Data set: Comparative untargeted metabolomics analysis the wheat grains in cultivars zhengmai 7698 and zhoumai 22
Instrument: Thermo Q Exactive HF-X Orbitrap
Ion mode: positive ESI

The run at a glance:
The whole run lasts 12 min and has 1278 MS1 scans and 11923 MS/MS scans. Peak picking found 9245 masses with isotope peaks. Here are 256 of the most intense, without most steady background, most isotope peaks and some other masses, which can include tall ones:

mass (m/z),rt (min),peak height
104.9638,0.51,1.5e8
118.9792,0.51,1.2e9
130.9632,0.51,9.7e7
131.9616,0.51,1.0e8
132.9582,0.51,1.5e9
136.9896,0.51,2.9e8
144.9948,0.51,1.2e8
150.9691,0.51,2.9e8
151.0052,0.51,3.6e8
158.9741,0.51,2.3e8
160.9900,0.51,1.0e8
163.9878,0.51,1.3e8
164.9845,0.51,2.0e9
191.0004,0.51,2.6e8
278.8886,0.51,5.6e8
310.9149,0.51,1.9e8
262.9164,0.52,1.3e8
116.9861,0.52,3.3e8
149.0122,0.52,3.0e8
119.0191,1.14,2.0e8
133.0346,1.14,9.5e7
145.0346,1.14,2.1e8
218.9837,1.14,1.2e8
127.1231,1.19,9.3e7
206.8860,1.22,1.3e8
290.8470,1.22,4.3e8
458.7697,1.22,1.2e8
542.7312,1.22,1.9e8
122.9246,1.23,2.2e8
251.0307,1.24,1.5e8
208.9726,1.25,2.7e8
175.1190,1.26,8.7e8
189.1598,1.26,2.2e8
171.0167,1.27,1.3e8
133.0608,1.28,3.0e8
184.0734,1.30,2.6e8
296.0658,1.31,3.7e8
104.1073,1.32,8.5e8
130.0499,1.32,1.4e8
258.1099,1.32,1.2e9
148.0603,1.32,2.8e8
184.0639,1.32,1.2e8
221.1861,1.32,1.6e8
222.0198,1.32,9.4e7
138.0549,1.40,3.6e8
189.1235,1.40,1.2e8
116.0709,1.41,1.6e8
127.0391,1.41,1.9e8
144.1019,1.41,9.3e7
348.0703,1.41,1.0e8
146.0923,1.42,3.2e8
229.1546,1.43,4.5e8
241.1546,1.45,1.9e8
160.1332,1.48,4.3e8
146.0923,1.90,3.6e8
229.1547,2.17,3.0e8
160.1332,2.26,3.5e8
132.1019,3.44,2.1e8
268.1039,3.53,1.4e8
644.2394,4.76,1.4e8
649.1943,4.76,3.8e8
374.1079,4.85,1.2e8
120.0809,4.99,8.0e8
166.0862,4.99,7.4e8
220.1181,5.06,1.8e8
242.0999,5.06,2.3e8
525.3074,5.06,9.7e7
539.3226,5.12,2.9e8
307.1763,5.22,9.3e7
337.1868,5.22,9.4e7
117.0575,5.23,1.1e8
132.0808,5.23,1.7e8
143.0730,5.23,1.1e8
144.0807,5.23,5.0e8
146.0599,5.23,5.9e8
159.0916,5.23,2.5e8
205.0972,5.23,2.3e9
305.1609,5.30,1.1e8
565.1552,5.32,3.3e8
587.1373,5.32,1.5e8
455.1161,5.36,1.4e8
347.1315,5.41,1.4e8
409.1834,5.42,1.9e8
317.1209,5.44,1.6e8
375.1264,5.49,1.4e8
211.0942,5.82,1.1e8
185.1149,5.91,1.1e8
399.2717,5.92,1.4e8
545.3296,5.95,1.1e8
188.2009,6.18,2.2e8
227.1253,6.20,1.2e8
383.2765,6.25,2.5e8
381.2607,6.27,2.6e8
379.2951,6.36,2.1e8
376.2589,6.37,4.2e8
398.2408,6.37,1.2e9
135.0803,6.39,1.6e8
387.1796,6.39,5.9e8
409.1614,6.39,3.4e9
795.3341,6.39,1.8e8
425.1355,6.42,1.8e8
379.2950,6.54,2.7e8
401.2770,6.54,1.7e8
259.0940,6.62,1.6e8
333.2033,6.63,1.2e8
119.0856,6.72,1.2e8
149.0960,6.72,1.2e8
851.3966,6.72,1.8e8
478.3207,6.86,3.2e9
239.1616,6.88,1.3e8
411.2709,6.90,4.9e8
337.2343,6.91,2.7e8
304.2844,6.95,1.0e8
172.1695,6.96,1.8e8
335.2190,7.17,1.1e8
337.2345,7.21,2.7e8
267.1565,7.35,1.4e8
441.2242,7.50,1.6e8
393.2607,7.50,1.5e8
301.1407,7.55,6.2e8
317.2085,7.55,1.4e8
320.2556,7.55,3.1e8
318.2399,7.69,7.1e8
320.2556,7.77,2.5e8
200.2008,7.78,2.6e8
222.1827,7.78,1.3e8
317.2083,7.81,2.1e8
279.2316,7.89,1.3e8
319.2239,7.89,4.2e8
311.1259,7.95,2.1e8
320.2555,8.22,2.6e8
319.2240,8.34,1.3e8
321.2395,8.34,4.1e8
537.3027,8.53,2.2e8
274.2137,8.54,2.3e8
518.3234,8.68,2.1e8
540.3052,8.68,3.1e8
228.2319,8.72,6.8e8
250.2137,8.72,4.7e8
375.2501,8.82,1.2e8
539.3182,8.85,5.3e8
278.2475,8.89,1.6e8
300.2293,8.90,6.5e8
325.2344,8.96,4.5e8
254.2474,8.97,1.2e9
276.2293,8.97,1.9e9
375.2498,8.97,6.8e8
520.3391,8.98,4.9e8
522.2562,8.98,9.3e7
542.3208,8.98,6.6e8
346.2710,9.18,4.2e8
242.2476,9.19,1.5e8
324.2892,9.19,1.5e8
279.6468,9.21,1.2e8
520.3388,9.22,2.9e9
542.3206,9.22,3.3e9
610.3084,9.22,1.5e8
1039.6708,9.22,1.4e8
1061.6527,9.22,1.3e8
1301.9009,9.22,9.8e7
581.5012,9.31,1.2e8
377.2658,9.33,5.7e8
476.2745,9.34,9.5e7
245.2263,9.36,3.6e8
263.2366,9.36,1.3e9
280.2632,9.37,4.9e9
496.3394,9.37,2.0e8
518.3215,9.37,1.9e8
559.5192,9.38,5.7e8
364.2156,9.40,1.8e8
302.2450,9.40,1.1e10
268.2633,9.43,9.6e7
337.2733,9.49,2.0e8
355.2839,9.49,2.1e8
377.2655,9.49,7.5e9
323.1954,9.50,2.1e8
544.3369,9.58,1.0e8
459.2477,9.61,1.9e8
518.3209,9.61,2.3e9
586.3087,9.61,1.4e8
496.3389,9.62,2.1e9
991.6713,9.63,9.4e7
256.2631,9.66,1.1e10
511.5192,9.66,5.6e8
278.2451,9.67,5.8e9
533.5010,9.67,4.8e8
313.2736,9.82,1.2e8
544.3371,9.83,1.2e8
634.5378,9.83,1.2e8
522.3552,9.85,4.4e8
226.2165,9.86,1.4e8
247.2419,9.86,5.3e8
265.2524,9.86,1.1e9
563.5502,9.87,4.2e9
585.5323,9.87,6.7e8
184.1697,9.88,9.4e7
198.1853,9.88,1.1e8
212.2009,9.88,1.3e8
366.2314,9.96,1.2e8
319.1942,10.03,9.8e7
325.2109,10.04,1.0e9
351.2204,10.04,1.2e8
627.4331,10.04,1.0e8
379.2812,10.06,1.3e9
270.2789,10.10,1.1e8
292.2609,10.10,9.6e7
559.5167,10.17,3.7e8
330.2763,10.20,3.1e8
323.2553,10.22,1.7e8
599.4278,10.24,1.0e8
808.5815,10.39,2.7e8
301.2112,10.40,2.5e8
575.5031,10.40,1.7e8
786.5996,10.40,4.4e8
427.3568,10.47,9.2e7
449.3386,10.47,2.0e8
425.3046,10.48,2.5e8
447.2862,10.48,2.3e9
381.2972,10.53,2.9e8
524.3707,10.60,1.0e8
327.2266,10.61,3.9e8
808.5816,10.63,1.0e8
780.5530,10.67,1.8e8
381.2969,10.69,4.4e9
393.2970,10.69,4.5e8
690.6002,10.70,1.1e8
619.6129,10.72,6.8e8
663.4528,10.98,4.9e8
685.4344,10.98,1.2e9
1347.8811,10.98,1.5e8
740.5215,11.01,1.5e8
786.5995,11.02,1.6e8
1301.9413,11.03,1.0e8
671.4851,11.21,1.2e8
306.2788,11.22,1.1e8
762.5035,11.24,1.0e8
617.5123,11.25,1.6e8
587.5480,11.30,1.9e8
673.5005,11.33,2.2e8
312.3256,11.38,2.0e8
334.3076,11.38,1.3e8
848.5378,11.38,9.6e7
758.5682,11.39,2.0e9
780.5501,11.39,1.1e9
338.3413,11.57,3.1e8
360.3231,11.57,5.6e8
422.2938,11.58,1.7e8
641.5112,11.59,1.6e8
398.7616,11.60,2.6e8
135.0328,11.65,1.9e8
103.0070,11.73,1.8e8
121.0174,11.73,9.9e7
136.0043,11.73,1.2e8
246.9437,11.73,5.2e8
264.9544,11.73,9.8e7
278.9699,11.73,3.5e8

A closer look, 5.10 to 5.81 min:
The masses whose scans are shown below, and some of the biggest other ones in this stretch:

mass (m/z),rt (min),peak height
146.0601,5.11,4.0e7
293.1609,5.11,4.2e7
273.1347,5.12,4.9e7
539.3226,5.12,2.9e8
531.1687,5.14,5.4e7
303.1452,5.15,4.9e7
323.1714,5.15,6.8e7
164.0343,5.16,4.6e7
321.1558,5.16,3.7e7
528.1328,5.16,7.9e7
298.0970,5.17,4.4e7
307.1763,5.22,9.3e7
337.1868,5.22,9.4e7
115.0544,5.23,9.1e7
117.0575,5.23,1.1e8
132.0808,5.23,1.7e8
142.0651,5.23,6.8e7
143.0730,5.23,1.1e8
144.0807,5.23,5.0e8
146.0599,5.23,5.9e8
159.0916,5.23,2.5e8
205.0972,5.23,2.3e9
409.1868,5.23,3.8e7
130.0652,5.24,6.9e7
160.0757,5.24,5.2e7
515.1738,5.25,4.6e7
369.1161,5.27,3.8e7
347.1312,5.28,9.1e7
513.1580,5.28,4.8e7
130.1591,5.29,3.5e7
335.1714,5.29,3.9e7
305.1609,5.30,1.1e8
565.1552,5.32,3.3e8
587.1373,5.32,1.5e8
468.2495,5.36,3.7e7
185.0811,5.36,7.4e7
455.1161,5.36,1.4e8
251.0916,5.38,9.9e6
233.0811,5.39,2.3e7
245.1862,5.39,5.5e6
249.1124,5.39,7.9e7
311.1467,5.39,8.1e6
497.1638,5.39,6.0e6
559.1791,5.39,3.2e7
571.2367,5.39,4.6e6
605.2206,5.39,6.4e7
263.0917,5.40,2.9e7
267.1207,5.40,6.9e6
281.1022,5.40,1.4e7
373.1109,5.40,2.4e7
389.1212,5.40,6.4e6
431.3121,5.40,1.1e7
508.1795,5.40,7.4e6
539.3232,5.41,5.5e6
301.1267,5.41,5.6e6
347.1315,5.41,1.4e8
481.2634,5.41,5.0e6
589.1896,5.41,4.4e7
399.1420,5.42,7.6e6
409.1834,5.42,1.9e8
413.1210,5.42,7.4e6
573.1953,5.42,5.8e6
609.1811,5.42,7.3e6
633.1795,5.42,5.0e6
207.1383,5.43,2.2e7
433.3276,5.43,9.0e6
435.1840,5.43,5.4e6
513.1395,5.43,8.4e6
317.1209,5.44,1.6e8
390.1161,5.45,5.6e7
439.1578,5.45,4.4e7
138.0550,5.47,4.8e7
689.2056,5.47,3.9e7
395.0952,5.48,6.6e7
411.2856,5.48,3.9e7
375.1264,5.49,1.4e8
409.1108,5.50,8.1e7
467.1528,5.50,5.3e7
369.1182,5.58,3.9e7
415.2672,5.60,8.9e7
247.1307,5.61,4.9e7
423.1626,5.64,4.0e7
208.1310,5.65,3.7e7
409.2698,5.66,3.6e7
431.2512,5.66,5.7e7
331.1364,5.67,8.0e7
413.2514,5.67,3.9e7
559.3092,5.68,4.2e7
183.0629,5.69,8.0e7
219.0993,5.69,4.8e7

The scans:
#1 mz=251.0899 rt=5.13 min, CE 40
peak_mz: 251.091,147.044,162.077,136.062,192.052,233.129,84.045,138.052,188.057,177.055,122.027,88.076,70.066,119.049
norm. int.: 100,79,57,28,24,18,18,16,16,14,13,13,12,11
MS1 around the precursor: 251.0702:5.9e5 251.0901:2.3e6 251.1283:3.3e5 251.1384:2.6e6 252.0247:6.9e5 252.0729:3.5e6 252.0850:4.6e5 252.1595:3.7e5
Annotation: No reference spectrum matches. No formula scored well. Fragments with one fitting formula: 88.076 C4H10NO+, 84.045 C4H6NO+, 70.066 C4H8N+. The spectrum may be mixed.

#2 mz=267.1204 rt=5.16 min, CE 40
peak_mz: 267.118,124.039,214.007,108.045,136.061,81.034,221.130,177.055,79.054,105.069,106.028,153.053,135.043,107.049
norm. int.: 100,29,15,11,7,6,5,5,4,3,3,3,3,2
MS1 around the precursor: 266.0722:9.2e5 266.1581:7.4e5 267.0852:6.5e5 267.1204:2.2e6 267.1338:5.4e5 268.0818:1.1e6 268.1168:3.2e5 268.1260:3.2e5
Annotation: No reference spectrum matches. No formula scored well. Fragments with one fitting formula: 108.045 C6H6NO+, 105.069 C8H9+, 81.034 C5H5O+, 79.054 C6H7+.

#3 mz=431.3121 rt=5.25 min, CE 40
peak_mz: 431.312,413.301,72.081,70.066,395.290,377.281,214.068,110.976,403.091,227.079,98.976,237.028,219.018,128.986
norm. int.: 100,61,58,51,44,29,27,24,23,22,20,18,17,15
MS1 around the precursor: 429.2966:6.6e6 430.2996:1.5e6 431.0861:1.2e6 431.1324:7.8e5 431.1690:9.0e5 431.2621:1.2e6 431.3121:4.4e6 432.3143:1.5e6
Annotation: Best ion formula, uncertain: C22H43N2O6+. This spectrum alone may not be enough to confirm it.
Annotated peaks:
431.312 precursor
413.301 C22H41N2O5+ (H2O lost)
395.290 C22H39N2O4+ (2 H2O lost)
377.281 C22H37N2O3+ (3 H2O lost)
227.079 C10H13NO5+•
72.081 C4H10N+
70.066 C4H8N+
Structure candidates for C22H42N2O6 [M+H]+, most likely first:
N-3-hydroxy-13-methyl-hexadecanoyl glycyl-serine, CC(C)CCCCCCCCCCCC(O)CC(=O)NCC(=O)NC(CO)C(=O)O, p=0.15
something else, p=0.85

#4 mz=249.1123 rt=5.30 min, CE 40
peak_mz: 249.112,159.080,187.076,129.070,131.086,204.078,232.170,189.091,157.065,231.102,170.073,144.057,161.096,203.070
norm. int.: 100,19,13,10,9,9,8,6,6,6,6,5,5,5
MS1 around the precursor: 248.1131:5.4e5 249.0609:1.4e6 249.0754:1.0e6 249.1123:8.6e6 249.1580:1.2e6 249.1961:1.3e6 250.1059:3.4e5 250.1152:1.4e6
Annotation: Composition C14H17O4+; not identified further.
Annotated peaks:
249.112 precursor
231.102 C14H15O3+ (H2O lost)
204.078 C12H12O3+•
203.070 C12H11O3+ (C2H6O lost)
189.091 C12H13O2+ (C2H4O2 lost)
187.076 C12H11O2+ (C2H6O2 lost)
170.073 C12H10O+•
161.096 C11H13O+ (C3H4O3 lost)
159.080 C11H11O+ (C3H6O3 lost)
157.065 C11H9O+ (C3H8O3 lost)
144.057 C10H8O+•
131.086 C10H11+
129.070 C10H9+

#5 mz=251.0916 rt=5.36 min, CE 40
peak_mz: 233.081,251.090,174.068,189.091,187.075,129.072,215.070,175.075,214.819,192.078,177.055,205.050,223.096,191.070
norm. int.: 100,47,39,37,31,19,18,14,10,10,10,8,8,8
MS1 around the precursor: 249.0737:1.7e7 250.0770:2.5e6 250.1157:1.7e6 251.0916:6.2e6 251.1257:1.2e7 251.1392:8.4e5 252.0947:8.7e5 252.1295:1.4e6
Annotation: Ion C13H15O5+, likely [M+H]+ of C13H14O5; structure open.
Annotated peaks:
251.090 precursor
233.081 C13H13O4+ (H2O lost)
223.096 C12H15O4+ (CO lost)
215.070 C13H11O3+ (2 H2O lost)
205.050 C11H9O4+ (C2H6O lost)
191.070 C11H11O3+ (C2H4O2 lost)
189.091 C12H13O2+ (CH2O3 lost)
187.075 C12H11O2+ (CH2O2 + H2O lost)
177.055 C10H9O3+ (C3H6O2 lost)
175.075 C11H11O2+ (C2H4O3 lost)
174.068 C11H10O2+•
Structure candidates for C13H14O5 [M+H]+, most likely first:
Citrinin, CC1=C2C(=COC(C)C2C)C(=O)C(C(=O)O)=C1O, p=0.35
something else, p=0.65

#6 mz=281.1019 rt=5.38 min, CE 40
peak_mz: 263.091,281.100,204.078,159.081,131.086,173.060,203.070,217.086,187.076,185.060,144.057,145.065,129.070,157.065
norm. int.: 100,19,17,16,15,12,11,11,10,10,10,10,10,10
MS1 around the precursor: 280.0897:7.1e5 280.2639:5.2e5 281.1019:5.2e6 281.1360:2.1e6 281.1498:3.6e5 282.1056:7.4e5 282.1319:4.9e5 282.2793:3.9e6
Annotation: Ion C14H17O6+, likely [M+H]+ of C14H16O6; structure open.
Annotated peaks:
281.100 precursor
263.091 C14H15O5+ (H2O lost)
217.086 C13H13O3+ (CH2O2 + H2O lost)
204.078 C12H12O3+•
203.070 C12H11O3+ (C2H6O3 lost)
187.076 C12H11O2+ (C2H6O4 lost)
185.060 C12H9O2+
173.060 C11H9O2+
159.081 C11H11O+
157.065 C11H9O+
145.065 C10H9O+
144.057 C10H8O+•
131.086 C10H11+
129.070 C10H9+

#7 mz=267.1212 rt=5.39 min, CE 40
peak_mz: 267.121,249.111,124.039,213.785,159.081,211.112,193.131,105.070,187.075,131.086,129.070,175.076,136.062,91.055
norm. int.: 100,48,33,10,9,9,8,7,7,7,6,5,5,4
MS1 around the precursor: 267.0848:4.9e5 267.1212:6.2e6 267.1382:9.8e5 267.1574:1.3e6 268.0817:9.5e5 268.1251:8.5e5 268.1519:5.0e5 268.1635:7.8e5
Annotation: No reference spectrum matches. No formula scored well. Losses from the precursor: H2O to 249.111. Fragments with one fitting formula: 131.086 C10H11+, 129.070 C10H9+, 105.070 C8H9+, 91.055 C7H7+.

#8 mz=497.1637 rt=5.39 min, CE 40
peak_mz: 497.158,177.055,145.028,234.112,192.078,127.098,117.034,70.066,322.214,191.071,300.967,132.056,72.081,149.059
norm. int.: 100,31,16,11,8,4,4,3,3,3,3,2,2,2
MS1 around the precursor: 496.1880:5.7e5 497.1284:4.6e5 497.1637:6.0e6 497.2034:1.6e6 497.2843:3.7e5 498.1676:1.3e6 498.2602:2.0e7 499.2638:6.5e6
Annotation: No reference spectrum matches. No formula scored well. Fragments with one fitting formula: 132.056 C7H6N3+, 127.098 C5H11N4+, 72.081 C4H10N+, 70.066 C4H8N+.

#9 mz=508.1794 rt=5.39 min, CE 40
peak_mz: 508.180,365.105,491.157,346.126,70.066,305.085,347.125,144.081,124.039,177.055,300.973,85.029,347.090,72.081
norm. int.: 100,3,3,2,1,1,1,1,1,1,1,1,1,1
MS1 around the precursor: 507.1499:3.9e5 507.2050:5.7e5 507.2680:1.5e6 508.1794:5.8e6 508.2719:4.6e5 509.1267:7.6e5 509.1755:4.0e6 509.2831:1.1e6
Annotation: Ion C22H31NNaO11+, likely [M+Na]+ of C22H31NO11; structure open. A better scan would help confirm this.
Annotated peaks:
508.180 precursor
365.105 C12H22NaO11+
346.126 C16H21NNaO6+
305.085 C10H18NaO9+
177.055 C10H9O3+
144.081 C10H10N+
124.039 C6H6NO2+
85.029 C4H5O2+
72.081 C4H10N+
70.066 C4H8N+
Structure candidates for C22H31NO11 [M+Na]+, most likely first:
OCC1OC(OCC2OC(OCCc3c[nH]c4ccccc34)C(O)C(O)C2O)C(O)C(O)C1O (in silico), p=0.13
something else, p=0.87

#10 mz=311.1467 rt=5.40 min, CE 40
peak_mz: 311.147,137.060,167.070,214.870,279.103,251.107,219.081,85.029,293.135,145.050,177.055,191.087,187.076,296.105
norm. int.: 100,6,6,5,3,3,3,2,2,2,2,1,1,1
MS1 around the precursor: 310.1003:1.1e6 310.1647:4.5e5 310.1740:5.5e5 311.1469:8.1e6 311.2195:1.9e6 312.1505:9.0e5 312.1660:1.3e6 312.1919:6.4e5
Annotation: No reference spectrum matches. No formula scored well. Fragments with one fitting formula: 85.029 C4H5O2+.

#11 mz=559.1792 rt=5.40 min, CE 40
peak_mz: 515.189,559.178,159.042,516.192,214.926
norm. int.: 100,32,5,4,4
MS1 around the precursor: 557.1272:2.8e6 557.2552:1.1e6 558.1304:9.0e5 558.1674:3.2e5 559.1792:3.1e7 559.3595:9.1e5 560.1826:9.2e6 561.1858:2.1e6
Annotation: Ion C26H32NaO12+, likely [M+Na]+ of C26H32O12; structure open.
Annotated peaks:
559.178 precursor
515.189 C25H32NaO10+ (CO2 lost)
159.042 C8H8NaO2+

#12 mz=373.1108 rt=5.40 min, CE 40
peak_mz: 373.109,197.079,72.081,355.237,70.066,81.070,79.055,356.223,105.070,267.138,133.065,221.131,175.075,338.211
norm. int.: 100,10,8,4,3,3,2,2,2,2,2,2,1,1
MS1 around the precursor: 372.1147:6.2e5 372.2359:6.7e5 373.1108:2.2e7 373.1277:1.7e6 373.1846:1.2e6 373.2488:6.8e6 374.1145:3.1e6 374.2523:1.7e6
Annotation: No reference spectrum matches. No formula scored well. Losses from the precursor: C6H8O6 to 197.079. Fragments with one fitting formula: 105.070 C8H9+, 81.070 C6H9+, 79.055 C6H7+, 72.081 C4H10N+, 70.066 C4H8N+.

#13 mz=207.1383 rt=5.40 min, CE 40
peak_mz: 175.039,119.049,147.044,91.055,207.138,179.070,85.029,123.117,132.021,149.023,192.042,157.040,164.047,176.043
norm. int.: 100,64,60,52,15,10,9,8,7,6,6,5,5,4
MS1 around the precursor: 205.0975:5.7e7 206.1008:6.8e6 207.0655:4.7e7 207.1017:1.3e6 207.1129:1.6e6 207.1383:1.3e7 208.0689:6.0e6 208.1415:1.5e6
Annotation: Best ion formula, uncertain: C13H19O2+. The spectrum may be mixed.

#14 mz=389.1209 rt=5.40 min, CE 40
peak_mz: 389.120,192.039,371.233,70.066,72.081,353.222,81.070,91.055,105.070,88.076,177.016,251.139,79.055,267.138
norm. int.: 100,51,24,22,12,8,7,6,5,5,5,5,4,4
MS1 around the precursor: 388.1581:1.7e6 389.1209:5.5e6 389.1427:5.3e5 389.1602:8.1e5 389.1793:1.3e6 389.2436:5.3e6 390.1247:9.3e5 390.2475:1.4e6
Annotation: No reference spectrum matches. No formula scored well. Fragments with one fitting formula: 105.070 C8H9+, 91.055 C7H7+, 88.076 C4H10NO+, 81.070 C6H9+, 79.055 C6H7+, 72.081 C4H10N+, 70.066 C4H8N+. The spectrum may be mixed.

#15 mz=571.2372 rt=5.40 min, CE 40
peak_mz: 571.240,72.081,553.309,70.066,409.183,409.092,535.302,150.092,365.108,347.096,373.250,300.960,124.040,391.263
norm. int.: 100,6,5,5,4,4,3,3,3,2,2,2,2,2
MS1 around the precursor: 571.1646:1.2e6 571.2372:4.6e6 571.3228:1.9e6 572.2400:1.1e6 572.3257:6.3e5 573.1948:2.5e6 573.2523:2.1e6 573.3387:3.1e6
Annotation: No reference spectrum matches. No formula scored well. Fragments with one fitting formula: 150.092 C9H12NO+, 124.040 C6H6NO2+, 72.081 C4H10N+, 70.066 C4H8N+.

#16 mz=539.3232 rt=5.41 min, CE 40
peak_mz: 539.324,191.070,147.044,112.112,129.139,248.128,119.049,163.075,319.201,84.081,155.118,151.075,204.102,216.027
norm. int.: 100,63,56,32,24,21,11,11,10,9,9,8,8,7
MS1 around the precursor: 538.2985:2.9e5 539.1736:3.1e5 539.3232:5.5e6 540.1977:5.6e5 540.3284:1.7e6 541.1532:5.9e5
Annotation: Ion C30H43N4O5+, likely [M+H]+ of C30H42N4O5; structure open.
Annotated peaks:
539.324 precursor
319.201 C18H27N2O3+
248.128 C14H18NO3+
204.102 C12H14NO2+
191.070 C11H11O3+
163.075 C10H11O2+
155.118 C8H15N2O+
151.075 C9H11O2+
147.044 C9H7O2+
129.139 C7H17N2+
119.049 C8H7O+
112.112 C7H14N+
84.081 C5H10N+
Structure candidates for C30H42N4O5 [M+H]+, most likely first:
COc1ccc(C=CC(=O)N2CCCCNCCCNC(c3ccc(O)cc3)CC(=O)NCCC2)cc1OC (in silico), p=0.13
something else, p=0.87

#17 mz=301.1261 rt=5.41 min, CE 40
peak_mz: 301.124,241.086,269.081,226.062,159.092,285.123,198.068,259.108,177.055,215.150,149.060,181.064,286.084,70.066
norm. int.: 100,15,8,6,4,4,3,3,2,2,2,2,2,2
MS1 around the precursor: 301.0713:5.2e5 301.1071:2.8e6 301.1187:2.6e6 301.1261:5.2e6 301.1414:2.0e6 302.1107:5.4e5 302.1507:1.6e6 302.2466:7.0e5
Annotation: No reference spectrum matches. No formula scored well. Fragments with one fitting formula: 159.092 C10H11N2+, 70.066 C4H8N+. The spectrum may be mixed.

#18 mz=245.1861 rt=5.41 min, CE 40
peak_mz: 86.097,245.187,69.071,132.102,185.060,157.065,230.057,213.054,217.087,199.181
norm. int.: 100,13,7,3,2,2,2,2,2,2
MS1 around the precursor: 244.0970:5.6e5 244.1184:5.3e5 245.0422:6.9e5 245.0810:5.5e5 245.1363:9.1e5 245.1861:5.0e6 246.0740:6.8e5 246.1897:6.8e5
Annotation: Ion C12H25N2O3+, likely [M+H]+ of C12H24N2O3; structure open. Likely class: Carboxylic acids and derivatives.
Annotated peaks:
245.187 precursor
86.097 C5H12N+
69.071 C5H9+
Structure candidates for C12H24N2O3 [M+H]+, most likely first:
Isoleucylisoleucine, CCC(C)C(N)C(=O)NC(C(=O)O)C(C)CC, p=0.06
Leucylleucine, CC(C)CC(N)C(=O)NC(CC(C)C)C(=O)O, p=0.05
H-Leu-Ile-OH, CCC(C)C(NC(=O)C(N)CC(C)C)C(=O)O, p=0.05
H-Ile-Leu-OH, CCC(C)C(N)C(=O)NC(CC(C)C)C(=O)O, p=0.04
something else, p=0.80

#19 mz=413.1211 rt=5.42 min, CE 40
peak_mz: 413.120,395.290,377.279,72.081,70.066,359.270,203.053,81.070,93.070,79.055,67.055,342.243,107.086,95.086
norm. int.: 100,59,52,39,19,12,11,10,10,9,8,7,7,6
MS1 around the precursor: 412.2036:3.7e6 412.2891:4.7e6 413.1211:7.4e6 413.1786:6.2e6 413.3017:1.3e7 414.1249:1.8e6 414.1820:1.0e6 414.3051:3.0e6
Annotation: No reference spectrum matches. No formula scored well. Fragments with one fitting formula: 107.086 C8H11+, 95.086 C7H11+, 93.070 C7H9+, 81.070 C6H9+, 79.055 C6H7+, 72.081 C4H10N+, 70.066 C4H8N+, 67.055 C5H7+. The spectrum may be mixed.

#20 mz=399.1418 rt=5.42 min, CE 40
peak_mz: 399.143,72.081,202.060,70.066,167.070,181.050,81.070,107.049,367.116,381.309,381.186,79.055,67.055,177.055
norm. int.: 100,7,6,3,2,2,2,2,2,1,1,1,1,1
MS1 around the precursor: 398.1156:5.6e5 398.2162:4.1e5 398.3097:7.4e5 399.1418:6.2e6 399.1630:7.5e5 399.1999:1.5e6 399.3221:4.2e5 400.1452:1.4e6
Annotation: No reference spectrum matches. No formula scored well. Losses from the precursor: CH4O to 367.116. Fragments with one fitting formula: 81.070 C6H9+, 79.055 C6H7+, 72.081 C4H10N+, 70.066 C4H8N+, 67.055 C5H7+.

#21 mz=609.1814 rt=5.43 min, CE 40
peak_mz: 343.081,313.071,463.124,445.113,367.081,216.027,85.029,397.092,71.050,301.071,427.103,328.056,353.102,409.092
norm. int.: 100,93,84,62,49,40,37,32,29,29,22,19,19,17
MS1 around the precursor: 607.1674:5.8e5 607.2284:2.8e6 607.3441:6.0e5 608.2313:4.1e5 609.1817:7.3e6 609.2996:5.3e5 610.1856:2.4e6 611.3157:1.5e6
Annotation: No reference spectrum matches. No formula scored well. Losses from the precursor: C6H10O4 to 463.124. Fragments with one fitting formula: 85.029 C4H5O2+, 71.050 C4H7O+.

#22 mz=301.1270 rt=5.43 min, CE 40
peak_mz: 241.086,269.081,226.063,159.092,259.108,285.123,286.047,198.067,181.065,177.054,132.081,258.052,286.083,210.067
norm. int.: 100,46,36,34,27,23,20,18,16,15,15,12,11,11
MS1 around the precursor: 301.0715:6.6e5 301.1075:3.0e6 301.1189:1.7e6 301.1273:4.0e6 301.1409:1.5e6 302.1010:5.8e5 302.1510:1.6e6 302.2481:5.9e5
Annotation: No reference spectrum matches. No formula scored well. Fragments with one fitting formula: 159.092 C10H11N2+, 132.081 C9H10N+. The spectrum may be mixed.

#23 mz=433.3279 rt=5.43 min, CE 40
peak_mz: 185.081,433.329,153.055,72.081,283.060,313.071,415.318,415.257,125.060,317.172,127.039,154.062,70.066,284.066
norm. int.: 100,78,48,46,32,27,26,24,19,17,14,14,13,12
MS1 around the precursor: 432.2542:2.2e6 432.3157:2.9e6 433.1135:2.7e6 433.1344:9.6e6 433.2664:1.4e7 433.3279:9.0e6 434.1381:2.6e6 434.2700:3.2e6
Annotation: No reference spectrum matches. No formula scored well. Fragments with one fitting formula: 127.039 C6H7O3+, 72.081 C4H10N+, 70.066 C4H8N+. The spectrum may be mixed.

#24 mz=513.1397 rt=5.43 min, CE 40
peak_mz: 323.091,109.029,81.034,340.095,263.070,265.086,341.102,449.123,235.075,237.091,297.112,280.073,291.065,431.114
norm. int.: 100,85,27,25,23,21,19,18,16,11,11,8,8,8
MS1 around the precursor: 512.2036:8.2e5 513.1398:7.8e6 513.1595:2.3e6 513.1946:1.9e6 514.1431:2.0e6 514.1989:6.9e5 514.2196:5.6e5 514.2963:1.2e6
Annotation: Best ion formula, uncertain: C26H25O11+.
Annotated peaks:
449.123 C25H21O8+ (CH2O2 + H2O lost)
431.114 C25H19O7+
341.102 C19H17O6+
340.095 C19H16O6+•
323.091 C19H15O5+
297.112 C18H17O4+
291.065 C18H11O4+
265.086 C17H13O3+
263.070 C17H11O3+
237.091 C16H13O2+
235.075 C16H11O2+
109.029 C6H5O2+
81.034 C5H5O+

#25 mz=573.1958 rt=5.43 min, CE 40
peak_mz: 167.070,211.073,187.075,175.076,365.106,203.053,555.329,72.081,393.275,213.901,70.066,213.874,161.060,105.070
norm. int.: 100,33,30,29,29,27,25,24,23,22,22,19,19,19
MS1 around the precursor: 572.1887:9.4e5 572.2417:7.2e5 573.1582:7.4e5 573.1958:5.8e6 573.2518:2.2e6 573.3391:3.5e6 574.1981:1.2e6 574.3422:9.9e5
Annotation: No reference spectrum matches. No formula scored well. Fragments with one fitting formula: 105.070 C8H9+, 72.081 C4H10N+, 70.066 C4H8N+. The spectrum may be mixed.

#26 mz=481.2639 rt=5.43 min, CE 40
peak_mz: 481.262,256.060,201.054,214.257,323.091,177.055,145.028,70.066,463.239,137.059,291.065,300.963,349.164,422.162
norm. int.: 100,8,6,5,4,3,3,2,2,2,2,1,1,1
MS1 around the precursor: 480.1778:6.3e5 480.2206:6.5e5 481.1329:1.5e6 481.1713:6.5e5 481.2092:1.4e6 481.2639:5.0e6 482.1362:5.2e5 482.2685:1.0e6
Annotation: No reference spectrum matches. No formula scored well. Fragments with one fitting formula: 70.066 C4H8N+.

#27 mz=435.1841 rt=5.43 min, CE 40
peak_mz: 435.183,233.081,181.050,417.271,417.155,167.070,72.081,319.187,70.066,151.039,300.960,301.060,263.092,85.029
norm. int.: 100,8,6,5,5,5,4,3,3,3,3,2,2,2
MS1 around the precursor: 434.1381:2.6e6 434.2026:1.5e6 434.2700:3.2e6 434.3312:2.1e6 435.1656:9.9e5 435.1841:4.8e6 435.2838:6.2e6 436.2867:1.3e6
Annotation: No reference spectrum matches. No formula scored well. Fragments with one fitting formula: 85.029 C4H5O2+, 72.081 C4H10N+, 70.066 C4H8N+. The spectrum may be mixed.

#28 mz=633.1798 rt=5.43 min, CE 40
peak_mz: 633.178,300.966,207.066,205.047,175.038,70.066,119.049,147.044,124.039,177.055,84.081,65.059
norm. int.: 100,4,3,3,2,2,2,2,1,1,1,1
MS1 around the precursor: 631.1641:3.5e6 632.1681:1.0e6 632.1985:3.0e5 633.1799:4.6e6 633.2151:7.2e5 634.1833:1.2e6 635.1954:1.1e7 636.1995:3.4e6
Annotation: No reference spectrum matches. Ranked ion formulas (unconfirmed): C24H34N4O14P+ 0.13. Fragments with one fitting formula: 84.081 C5H10N+, 70.066 C4H8N+.

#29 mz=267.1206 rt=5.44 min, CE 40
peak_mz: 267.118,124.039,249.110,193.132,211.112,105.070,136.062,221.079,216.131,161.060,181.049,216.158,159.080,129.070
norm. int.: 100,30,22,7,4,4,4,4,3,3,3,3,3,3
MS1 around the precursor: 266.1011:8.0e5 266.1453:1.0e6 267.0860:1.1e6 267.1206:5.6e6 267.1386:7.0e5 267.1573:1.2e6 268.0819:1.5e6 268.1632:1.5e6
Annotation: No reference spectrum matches. No formula scored well. Losses from the precursor: H2O to 249.110, C2H6O to 221.079. Fragments with one fitting formula: 129.070 C10H9+, 105.070 C8H9+.

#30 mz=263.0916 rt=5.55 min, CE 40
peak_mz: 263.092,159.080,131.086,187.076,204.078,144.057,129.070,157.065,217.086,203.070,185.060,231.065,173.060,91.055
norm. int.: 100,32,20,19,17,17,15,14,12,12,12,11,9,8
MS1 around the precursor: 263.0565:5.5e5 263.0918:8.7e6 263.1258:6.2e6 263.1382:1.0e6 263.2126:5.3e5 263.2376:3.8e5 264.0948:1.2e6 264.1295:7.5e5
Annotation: Appears at about the same time as scan 6, and together they fit one molecule, C14H16O6, as [M+H]+ there and [M+H-H2O]+ here. From this scan alone: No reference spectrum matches. No formula scored well. Losses from the precursor: CH4O to 231.065, CH2O2 to 217.086, C2H4O2 to 203.070. Fragments with one fitting formula: 131.086 C10H11+, 129.070 C10H9+, 91.055 C7H7+. The spectrum may be mixed.

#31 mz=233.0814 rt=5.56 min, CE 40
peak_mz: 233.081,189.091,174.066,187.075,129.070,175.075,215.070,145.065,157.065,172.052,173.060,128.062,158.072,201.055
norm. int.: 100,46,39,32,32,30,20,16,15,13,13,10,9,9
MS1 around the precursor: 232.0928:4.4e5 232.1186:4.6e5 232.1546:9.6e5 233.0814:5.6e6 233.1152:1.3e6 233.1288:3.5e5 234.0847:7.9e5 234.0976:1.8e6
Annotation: Elutes with scan 5, and the two masses fit one molecule, C13H14O5, as [M+H]+ there and [M+H-H2O]+ here. That would make the ion C13H13O4+.
Annotated peaks:
233.081 precursor
215.070 C13H11O3+ (H2O lost)
201.055 C12H9O3+ (CH4O lost)
189.091 C12H13O2+ (CO2 lost)
187.075 C12H11O2+ (CH2O2 lost)
175.075 C11H11O2+ (C2H2O2 lost)
173.060 C11H9O2+ (C2H4O2 lost)
172.052 C11H8O2+•
158.072 C11H10O+•
157.065 C11H9O+ (C2H4O3 lost)
145.065 C10H9O+ (C3H4O3 lost)
129.070 C10H9+
128.062 C10H8+•

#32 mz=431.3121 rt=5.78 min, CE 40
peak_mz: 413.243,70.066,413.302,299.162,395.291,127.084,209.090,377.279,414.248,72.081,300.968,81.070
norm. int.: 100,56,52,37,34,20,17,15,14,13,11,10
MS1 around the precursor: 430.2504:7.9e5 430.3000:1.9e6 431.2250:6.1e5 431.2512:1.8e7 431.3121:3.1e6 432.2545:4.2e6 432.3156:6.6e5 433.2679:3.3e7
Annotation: Best ion formula, uncertain: C22H43N2O6+. This spectrum alone may not be enough to confirm it. The spectrum may be mixed.
Annotated peaks:
413.302 C22H41N2O5+ (H2O lost)
395.291 C22H39N2O4+ (2 H2O lost)
81.070 C6H9+
72.081 C4H10N+
70.066 C4H8N+

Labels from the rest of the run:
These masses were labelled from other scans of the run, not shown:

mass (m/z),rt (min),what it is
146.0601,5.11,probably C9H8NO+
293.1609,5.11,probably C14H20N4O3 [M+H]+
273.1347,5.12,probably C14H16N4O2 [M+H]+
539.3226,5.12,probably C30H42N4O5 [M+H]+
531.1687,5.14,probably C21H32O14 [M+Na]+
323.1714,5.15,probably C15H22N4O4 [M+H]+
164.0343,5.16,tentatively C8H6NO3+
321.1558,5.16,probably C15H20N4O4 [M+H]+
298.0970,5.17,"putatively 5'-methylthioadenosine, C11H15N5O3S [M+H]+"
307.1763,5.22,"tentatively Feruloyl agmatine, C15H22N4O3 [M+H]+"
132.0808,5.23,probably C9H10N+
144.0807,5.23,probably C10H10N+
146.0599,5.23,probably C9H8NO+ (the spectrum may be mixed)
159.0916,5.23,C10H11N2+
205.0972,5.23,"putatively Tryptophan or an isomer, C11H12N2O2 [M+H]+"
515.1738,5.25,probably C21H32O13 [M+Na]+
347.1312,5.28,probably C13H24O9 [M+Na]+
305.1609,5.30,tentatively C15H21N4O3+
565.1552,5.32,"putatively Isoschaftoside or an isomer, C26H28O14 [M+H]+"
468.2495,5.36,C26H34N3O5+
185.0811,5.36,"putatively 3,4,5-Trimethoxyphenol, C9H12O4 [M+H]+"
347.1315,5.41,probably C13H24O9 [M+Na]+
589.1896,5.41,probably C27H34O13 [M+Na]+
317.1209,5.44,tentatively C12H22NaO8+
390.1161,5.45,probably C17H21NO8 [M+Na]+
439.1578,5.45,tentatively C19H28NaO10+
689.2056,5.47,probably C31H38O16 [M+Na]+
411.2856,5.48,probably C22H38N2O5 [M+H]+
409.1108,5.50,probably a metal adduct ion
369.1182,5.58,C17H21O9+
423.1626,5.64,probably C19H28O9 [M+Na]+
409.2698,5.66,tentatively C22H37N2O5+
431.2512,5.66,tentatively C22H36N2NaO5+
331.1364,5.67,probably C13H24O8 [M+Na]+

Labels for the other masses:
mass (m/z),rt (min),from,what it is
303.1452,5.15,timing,probably [M+H-H2O]+ of the molecule that gives 321.1558 (C15H20N4O4)
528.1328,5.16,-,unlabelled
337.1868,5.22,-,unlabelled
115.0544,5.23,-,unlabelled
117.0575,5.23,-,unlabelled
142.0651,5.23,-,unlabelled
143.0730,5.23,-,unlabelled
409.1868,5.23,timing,probably [2M+H]+ of the molecule that gives 205.0972 (putatively Tryptophan or an isomer)
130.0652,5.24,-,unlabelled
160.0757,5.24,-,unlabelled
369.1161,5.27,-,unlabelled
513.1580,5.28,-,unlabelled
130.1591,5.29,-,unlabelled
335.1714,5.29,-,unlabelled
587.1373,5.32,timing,probably [M+Na]+ of the molecule that gives 565.1552 (putatively Isoschaftoside or an isomer)
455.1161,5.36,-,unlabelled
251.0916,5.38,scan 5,probably C13H14O5 [M+H]+
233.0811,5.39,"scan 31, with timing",probably [M+H-H2O]+ of the molecule that gives 251.0916 (C13H14O5)
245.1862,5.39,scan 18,probably C12H24N2O3 [M+H]+
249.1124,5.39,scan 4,C14H17O4+
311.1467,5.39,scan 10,unlabelled
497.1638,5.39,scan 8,unlabelled
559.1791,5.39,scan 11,probably C26H32O12 [M+Na]+
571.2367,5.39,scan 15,unlabelled
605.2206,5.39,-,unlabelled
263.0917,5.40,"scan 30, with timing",probably [M+H-H2O]+ of the molecule that gives 281.1022 (C14H16O6)
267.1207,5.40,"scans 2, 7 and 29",unlabelled
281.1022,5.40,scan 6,probably C14H16O6 [M+H]+
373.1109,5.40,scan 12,unlabelled
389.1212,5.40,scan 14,unlabelled
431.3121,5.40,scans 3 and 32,tentatively C22H43N2O6+
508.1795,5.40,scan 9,probably C22H31NO11 [M+Na]+
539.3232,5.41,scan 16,probably C30H42N4O5 [M+H]+
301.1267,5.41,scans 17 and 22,unlabelled
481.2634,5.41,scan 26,unlabelled
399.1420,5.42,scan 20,unlabelled
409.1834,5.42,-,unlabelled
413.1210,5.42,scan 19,unlabelled
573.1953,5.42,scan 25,unlabelled
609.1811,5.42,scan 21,unlabelled
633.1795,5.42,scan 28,unlabelled
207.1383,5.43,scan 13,tentatively C13H19O2+ (the spectrum may be mixed)
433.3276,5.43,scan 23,unlabelled
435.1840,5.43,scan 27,unlabelled
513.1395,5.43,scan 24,tentatively C26H25O11+
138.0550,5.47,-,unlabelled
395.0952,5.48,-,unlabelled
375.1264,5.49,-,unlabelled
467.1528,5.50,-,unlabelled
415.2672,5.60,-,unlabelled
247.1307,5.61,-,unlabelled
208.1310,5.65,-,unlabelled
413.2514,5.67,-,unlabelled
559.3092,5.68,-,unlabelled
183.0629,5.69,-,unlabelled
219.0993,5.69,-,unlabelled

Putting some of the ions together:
- At 5.16 min, 2 masses probably come from one molecule, C15H20N4O4: 321.1558 [M+H]+ and 303.1452 [M+H-H2O]+.
- At 5.23 min, 2 masses probably come from one molecule, putatively Tryptophan or an isomer (C11H12N2O2): 205.0972 [M+H]+ and 409.1868 [2M+H]+.
- At 5.32 min, 2 masses probably come from one molecule, putatively Isoschaftoside or an isomer (C26H28O14): 565.1552 [M+H]+ and 587.1373 [M+Na]+.
- At 5.38 min, 2 masses probably come from one molecule, C13H14O5: 251.0916 [M+H]+ and 233.0811 [M+H-H2O]+.
- At 5.40 min, 2 masses probably come from one molecule, C14H16O6: 281.1022 [M+H]+ and 263.0917 [M+H-H2O]+.